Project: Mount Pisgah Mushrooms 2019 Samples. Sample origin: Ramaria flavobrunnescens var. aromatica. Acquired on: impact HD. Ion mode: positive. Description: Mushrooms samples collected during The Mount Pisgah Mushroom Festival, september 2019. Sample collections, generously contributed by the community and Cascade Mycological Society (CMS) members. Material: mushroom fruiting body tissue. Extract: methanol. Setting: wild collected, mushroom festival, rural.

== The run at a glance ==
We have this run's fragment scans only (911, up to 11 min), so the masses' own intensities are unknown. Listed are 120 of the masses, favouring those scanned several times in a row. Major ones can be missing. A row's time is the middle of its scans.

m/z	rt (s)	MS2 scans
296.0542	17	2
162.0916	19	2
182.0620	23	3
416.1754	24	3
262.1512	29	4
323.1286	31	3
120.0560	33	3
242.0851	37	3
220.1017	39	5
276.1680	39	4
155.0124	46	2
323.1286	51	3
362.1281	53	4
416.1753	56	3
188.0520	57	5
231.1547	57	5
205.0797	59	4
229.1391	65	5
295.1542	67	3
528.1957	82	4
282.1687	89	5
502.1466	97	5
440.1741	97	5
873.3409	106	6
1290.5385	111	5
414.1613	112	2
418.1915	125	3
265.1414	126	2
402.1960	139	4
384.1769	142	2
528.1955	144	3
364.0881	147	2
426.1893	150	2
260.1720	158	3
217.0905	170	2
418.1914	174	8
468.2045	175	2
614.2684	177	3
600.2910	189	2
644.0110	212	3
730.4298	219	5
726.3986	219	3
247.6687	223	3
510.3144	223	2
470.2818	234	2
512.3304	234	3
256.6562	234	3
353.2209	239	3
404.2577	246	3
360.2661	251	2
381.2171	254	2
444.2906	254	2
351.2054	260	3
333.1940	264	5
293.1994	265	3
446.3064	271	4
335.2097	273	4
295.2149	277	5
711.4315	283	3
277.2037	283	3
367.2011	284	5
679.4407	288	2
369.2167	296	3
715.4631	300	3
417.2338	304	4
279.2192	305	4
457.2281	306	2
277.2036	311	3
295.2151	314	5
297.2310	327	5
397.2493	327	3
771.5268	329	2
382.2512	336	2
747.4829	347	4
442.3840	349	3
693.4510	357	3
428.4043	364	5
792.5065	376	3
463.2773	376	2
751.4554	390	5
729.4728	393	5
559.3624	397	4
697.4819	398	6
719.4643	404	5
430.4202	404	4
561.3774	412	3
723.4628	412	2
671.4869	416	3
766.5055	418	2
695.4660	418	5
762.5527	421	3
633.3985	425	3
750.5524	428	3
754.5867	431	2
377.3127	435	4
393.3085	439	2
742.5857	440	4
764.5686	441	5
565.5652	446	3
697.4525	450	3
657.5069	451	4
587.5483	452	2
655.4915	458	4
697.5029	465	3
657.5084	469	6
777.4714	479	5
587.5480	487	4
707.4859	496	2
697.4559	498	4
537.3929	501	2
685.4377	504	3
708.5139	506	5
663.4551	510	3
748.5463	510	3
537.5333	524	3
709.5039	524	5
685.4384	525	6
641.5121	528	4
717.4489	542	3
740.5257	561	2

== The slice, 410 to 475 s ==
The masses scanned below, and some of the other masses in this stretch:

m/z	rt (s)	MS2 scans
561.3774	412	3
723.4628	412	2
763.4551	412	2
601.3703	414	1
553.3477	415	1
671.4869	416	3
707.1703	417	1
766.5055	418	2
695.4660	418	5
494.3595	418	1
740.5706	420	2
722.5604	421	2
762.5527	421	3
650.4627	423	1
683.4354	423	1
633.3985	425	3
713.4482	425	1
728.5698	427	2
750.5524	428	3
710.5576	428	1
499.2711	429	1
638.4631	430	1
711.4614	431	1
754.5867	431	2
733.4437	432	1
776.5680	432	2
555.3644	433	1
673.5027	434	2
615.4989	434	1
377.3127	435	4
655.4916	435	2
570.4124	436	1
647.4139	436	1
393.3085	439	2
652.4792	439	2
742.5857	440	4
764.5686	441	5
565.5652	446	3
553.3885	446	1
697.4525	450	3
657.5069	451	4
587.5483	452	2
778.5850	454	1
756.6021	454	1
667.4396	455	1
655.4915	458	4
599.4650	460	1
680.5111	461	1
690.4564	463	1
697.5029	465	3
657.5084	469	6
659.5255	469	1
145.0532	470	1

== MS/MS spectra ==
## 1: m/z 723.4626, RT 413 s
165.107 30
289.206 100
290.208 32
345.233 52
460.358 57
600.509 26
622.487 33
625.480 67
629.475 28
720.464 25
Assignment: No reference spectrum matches. No formula scored well.

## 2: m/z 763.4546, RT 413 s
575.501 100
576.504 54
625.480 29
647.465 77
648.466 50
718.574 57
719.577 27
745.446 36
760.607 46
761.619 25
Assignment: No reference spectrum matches. No formula scored well.

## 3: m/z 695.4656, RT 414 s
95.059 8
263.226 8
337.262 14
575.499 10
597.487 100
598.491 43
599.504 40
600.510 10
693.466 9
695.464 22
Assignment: Tentative composition C39H68O8P+. Estimated probability 0.60.
Fragment ions:
  695.464 precursor
  599.504 C39H67O4+ (loss of HO4P)
  597.487 C39H65O4+ (loss of H3PO4)

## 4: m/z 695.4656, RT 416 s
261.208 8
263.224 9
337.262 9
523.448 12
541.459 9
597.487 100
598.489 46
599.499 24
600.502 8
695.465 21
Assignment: Tentative composition C39H68O8P+. Estimated probability 0.60.
Fragment ions:
  695.465 precursor
  597.487 C39H65O4+ (loss of H3PO4)
  541.459 C36H61O3+

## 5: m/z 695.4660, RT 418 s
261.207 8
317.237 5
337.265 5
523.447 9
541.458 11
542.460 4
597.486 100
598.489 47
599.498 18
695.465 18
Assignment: Tentative composition C39H68O8P+. Estimated probability 0.60.
Fragment ions:
  695.465 precursor
  597.486 C39H65O4+ (loss of H3PO4)
  261.207 C14H29O4+

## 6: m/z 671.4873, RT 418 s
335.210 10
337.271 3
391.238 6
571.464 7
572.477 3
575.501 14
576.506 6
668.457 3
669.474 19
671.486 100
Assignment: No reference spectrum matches. No formula scored well.

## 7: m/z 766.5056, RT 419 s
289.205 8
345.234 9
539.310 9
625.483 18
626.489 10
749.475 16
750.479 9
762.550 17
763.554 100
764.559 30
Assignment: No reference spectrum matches. No formula scored well. Precursor loses NH3 to 749.475, C2H8NO4P to 625.483.

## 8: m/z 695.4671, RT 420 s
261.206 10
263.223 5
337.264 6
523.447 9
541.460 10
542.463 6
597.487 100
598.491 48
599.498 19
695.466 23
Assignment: Tentative composition C39H68O8P+. Estimated probability 0.60.
Fragment ions:
  695.466 precursor
  597.487 C39H65O4+ (loss of H3PO4)
  541.460 C36H61O3+
  263.223 C14H31O4+
  261.206 C14H29O4+

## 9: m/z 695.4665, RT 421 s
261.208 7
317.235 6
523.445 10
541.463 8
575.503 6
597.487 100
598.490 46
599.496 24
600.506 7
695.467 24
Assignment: Tentative composition C39H68O8P+. Estimated probability 0.60.
Fragment ions:
  695.467 precursor
  597.487 C39H65O4+ (loss of H3PO4)
  575.503 C37H67O4+
  541.463 C36H61O3+

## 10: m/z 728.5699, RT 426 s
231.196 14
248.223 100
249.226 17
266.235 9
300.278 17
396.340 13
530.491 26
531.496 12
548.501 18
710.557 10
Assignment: Likely the lipid HexCer 35:2;O3 (C41H77NO9, [M+H]+). Estimated probability 0.76.
Fragment ions:
  710.557 C41H76NO8+ (loss of H2O)
  548.501 C35H66NO3+
  396.340 C28H44O+•
  248.223 C13H30NO3+
  231.196 C13H27O3+

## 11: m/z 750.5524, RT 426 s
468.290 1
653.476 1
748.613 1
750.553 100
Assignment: Comes out with scan 10, and the two masses fit one molecule, C41H77NO9, as [M+H]+ there and [M+Na]+ here. Going by this scan only: Tentative composition C43H76NO9+. A better scan would help confirm this.

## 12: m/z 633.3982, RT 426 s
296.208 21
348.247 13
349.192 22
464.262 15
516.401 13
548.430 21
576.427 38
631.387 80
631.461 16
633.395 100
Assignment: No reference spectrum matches. No formula scored well.

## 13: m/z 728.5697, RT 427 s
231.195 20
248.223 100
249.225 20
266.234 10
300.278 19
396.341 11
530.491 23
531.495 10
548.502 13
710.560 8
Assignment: Likely the lipid HexCer 35:2;O3 (C41H77NO9, [M+H]+). Estimated probability 0.76.
Fragment ions:
  710.560 C41H76NO8+ (loss of H2O)
  548.502 C35H66NO3+
  396.341 C28H44O+•
  248.223 C13H30NO3+
  231.195 C13H27O3+

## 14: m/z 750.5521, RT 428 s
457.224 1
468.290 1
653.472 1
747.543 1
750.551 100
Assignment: Comes out with scan 10, and together they fit one molecule, C41H77NO9, as [M+H]+ there and [M+Na]+ here. The ion is then C41H77NNaO9+.

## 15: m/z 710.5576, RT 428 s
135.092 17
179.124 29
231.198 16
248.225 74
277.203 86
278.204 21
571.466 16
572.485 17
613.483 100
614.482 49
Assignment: Tentative composition C41H76NO8+. A better scan would help confirm this.

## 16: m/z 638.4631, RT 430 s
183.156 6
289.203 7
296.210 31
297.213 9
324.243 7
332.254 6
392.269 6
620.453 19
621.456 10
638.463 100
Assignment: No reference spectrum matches. No formula scored well. Precursor loses H2O to 620.453.

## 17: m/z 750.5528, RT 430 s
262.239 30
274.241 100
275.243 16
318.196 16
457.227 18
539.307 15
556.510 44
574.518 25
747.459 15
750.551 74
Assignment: Appears at about the same time as scan 10, and the two masses fit one molecule, C41H77NO9, as [M+H]+ there and [M+Na]+ here. From this scan alone: Tentative composition C43H76NO9+. A better scan would help confirm this.

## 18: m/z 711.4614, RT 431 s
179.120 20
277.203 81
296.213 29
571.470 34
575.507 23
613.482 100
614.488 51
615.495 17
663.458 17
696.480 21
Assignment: Tentative composition C39H68O9P+. Estimated probability 0.60. Likely class: Glycerophospholipids.
Fragment ions:
  615.495 C39H67O5+ (loss of HO4P)
  614.488 C39H66O5+•
  613.482 C39H65O5+ (loss of H3PO4)
  571.470 C37H63O4+
  296.213 C21H28O+•

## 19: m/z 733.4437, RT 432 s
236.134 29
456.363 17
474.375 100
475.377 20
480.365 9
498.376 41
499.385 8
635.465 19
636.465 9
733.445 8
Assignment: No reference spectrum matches. No formula scored well. Precursor loses H3PO4 to 635.465.

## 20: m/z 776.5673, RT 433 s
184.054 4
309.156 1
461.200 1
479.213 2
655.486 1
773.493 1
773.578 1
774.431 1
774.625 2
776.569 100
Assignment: Tentative composition C43H79NNaO9+.

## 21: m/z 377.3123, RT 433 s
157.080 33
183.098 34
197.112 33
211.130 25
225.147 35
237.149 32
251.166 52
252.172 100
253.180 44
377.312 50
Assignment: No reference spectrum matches. No formula scored well.

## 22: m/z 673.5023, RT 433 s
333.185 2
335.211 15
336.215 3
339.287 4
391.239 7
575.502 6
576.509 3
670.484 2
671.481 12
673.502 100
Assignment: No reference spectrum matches. No formula scored well.

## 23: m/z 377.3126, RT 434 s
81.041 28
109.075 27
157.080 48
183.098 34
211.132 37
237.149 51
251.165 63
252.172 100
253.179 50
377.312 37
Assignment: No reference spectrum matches. No formula scored well. Low-mass fragments fit 109.075 C6H9N2+.

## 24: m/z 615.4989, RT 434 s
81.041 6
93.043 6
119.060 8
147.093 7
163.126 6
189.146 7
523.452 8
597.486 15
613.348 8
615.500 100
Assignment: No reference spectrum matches. No formula scored well. Precursor loses H2O to 597.486. Low-mass fragments fit 119.060 C7H7N2+.

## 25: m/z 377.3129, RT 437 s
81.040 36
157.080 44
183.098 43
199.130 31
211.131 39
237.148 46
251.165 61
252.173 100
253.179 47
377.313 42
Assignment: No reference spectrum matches. No formula scored well.

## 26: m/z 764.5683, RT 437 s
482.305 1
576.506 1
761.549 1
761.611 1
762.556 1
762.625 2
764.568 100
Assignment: Tentative composition C42H79NNaO9+. Another ion of the same compound would help confirm this.

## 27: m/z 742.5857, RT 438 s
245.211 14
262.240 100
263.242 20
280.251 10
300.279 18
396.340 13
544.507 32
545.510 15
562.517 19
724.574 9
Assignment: Tentative composition C42H80NO9+.

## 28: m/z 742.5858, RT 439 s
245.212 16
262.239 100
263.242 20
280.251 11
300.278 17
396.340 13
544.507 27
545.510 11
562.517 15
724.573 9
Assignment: Tentative composition C42H80NO9+.

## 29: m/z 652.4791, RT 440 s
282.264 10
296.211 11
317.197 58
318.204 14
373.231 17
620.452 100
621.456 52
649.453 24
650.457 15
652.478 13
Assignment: Tentative composition C37H66NO8+. Estimated probability 0.63.
Possible structures for C37H65NO8 [M+H]+ (probability):
  CCCC1OC(=O)C(C)CC(C)CCCCCCC(=O)CCCC(CC)C=CC=C(COC)CCC(O)C(O)CC(O)CN=C1O 35%
  not listed 65%
Fragment ions:
  652.478 precursor
  620.452 C36H62NO7+ (loss of CH4O)
  317.197 C16H29O6+

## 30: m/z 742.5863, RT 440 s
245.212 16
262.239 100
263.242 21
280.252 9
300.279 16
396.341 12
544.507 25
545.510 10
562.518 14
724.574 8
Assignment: Tentative composition C42H80NO9+.

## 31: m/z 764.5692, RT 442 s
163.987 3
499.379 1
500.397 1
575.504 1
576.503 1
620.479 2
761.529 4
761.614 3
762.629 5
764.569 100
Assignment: Tentative composition C42H79NNaO9+. Another ion of the same compound would help confirm this.

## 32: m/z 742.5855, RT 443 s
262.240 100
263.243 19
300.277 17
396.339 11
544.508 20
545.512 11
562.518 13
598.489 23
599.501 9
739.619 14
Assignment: Tentative composition C42H80NO9+.

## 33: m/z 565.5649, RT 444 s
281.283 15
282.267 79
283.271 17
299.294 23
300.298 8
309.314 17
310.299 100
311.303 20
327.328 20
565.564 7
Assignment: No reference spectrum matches. Candidate ion formulas, none certain: C36H73N2O2+ 0.13.

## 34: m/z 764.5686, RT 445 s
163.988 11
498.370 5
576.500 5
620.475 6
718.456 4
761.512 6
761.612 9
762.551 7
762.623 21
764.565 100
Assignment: Tentative composition C42H79NNaO9+. Another ion of the same compound would help confirm this.

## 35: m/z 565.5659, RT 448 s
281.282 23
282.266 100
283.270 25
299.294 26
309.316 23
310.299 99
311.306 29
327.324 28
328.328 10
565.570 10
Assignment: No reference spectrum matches. Candidate ion formulas, none certain: C36H73N2O2+ 0.14.

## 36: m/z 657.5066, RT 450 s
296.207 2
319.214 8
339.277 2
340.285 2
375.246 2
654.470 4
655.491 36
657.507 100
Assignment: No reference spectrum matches. Candidate ion formulas, none certain: C36H69N2O8+ 0.26.

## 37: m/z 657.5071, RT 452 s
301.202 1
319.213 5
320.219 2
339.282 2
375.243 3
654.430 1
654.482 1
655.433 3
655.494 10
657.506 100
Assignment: Tentative composition C39H70NaO6+. This spectrum alone may not be enough to confirm it.

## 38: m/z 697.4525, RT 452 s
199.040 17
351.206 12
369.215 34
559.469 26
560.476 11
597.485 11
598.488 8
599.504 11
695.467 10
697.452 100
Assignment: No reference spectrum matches. No formula scored well.

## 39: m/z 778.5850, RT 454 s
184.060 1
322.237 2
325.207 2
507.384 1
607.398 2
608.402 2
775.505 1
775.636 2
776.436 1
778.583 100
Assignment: Tentative composition C43H81NNaO9+. Another ion of the same compound would help confirm this. Estimated probability 0.71.
Fragment ions:
  778.583 precursor
  184.060 C8H10NO4+

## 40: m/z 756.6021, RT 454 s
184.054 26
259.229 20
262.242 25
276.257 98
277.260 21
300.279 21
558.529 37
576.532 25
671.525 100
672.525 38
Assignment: Tentative composition C43H82NO9+. A better scan would help confirm this.

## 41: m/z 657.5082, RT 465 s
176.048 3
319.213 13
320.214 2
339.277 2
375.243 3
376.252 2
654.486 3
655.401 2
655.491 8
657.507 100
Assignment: Tentative composition C39H70NaO6+. This spectrum alone may not be enough to confirm it.

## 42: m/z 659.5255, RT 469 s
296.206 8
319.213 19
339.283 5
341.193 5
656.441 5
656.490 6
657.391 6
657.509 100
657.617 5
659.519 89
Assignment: Composition C39H72NaO6+; not identified further. A better scan would help confirm this.

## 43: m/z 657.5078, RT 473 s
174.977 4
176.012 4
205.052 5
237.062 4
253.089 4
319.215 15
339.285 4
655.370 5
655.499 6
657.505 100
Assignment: Tentative composition C39H70NaO6+. This spectrum alone may not be enough to confirm it.

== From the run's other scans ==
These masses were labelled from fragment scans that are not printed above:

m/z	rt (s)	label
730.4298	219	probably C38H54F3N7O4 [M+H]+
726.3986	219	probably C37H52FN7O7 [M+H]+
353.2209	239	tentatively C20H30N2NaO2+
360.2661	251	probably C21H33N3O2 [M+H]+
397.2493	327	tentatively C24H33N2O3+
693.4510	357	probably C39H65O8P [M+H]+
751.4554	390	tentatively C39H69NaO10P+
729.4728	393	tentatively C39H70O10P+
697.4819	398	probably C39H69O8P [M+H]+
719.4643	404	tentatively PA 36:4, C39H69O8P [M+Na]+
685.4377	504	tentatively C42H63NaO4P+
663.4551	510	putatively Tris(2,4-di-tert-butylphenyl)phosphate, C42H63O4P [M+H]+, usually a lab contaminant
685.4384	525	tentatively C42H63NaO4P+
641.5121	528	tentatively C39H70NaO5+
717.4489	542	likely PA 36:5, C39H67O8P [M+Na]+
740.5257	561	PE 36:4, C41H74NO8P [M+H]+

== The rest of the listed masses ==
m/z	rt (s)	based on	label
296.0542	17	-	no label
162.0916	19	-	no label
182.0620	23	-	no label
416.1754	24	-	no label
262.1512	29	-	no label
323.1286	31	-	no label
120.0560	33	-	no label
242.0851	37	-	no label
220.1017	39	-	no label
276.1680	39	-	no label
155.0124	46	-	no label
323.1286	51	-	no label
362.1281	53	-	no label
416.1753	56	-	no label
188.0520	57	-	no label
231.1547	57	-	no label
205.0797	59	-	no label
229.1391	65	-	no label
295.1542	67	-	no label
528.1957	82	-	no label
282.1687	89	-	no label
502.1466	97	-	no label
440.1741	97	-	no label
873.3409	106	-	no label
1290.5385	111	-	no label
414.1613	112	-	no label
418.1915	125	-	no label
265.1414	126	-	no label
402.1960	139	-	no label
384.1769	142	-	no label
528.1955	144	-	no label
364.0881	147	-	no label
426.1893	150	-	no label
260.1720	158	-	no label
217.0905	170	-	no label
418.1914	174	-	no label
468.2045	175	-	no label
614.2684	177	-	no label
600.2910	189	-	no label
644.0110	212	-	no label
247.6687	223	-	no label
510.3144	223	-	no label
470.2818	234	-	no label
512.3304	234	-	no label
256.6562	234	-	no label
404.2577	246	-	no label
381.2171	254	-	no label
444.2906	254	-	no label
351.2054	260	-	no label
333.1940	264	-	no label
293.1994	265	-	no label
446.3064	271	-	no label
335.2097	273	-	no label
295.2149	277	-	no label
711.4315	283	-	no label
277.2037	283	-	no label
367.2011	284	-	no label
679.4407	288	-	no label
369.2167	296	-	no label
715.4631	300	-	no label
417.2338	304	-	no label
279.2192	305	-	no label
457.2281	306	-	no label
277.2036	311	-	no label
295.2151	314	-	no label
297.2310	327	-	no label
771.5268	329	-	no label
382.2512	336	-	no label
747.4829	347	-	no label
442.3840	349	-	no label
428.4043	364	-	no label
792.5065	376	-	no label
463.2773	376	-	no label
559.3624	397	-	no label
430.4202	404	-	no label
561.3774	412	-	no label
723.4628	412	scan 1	no label
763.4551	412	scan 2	no label
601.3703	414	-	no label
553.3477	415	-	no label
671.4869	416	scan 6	no label
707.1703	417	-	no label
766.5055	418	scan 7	no label
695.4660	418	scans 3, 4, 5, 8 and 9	tentatively C39H68O8P+
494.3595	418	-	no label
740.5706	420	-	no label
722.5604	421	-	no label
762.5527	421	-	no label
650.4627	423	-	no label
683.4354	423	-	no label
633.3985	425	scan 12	no label
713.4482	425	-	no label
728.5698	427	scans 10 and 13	likely HexCer 35:2;O3, C41H77NO9 [M+H]+
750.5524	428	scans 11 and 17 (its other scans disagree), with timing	tentatively C43H76NO9+, though it may just be [M+Na]+ of the molecule that gives 728.5698 (likely HexCer 35:2;O3)
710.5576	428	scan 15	tentatively C41H76NO8+
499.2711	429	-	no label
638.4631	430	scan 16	no label
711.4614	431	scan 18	tentatively C39H68O9P+
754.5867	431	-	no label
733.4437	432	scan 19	no label
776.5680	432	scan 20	tentatively C43H79NNaO9+
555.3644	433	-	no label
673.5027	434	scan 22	no label
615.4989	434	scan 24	no label
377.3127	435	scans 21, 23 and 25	no label
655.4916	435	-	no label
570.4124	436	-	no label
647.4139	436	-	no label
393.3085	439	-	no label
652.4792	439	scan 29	tentatively C37H66NO8+
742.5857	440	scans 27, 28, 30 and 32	tentatively C42H80NO9+
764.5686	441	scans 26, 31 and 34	tentatively C42H79NNaO9+
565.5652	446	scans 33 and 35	no label
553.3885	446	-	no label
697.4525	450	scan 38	no label
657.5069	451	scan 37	tentatively C39H70NaO6+
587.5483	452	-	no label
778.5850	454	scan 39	tentatively C43H81NNaO9+
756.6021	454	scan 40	tentatively C43H82NO9+
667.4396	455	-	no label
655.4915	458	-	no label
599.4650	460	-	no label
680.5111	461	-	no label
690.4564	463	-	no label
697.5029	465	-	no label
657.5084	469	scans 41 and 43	tentatively C39H70NaO6+
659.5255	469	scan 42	probably C39H72NaO6+
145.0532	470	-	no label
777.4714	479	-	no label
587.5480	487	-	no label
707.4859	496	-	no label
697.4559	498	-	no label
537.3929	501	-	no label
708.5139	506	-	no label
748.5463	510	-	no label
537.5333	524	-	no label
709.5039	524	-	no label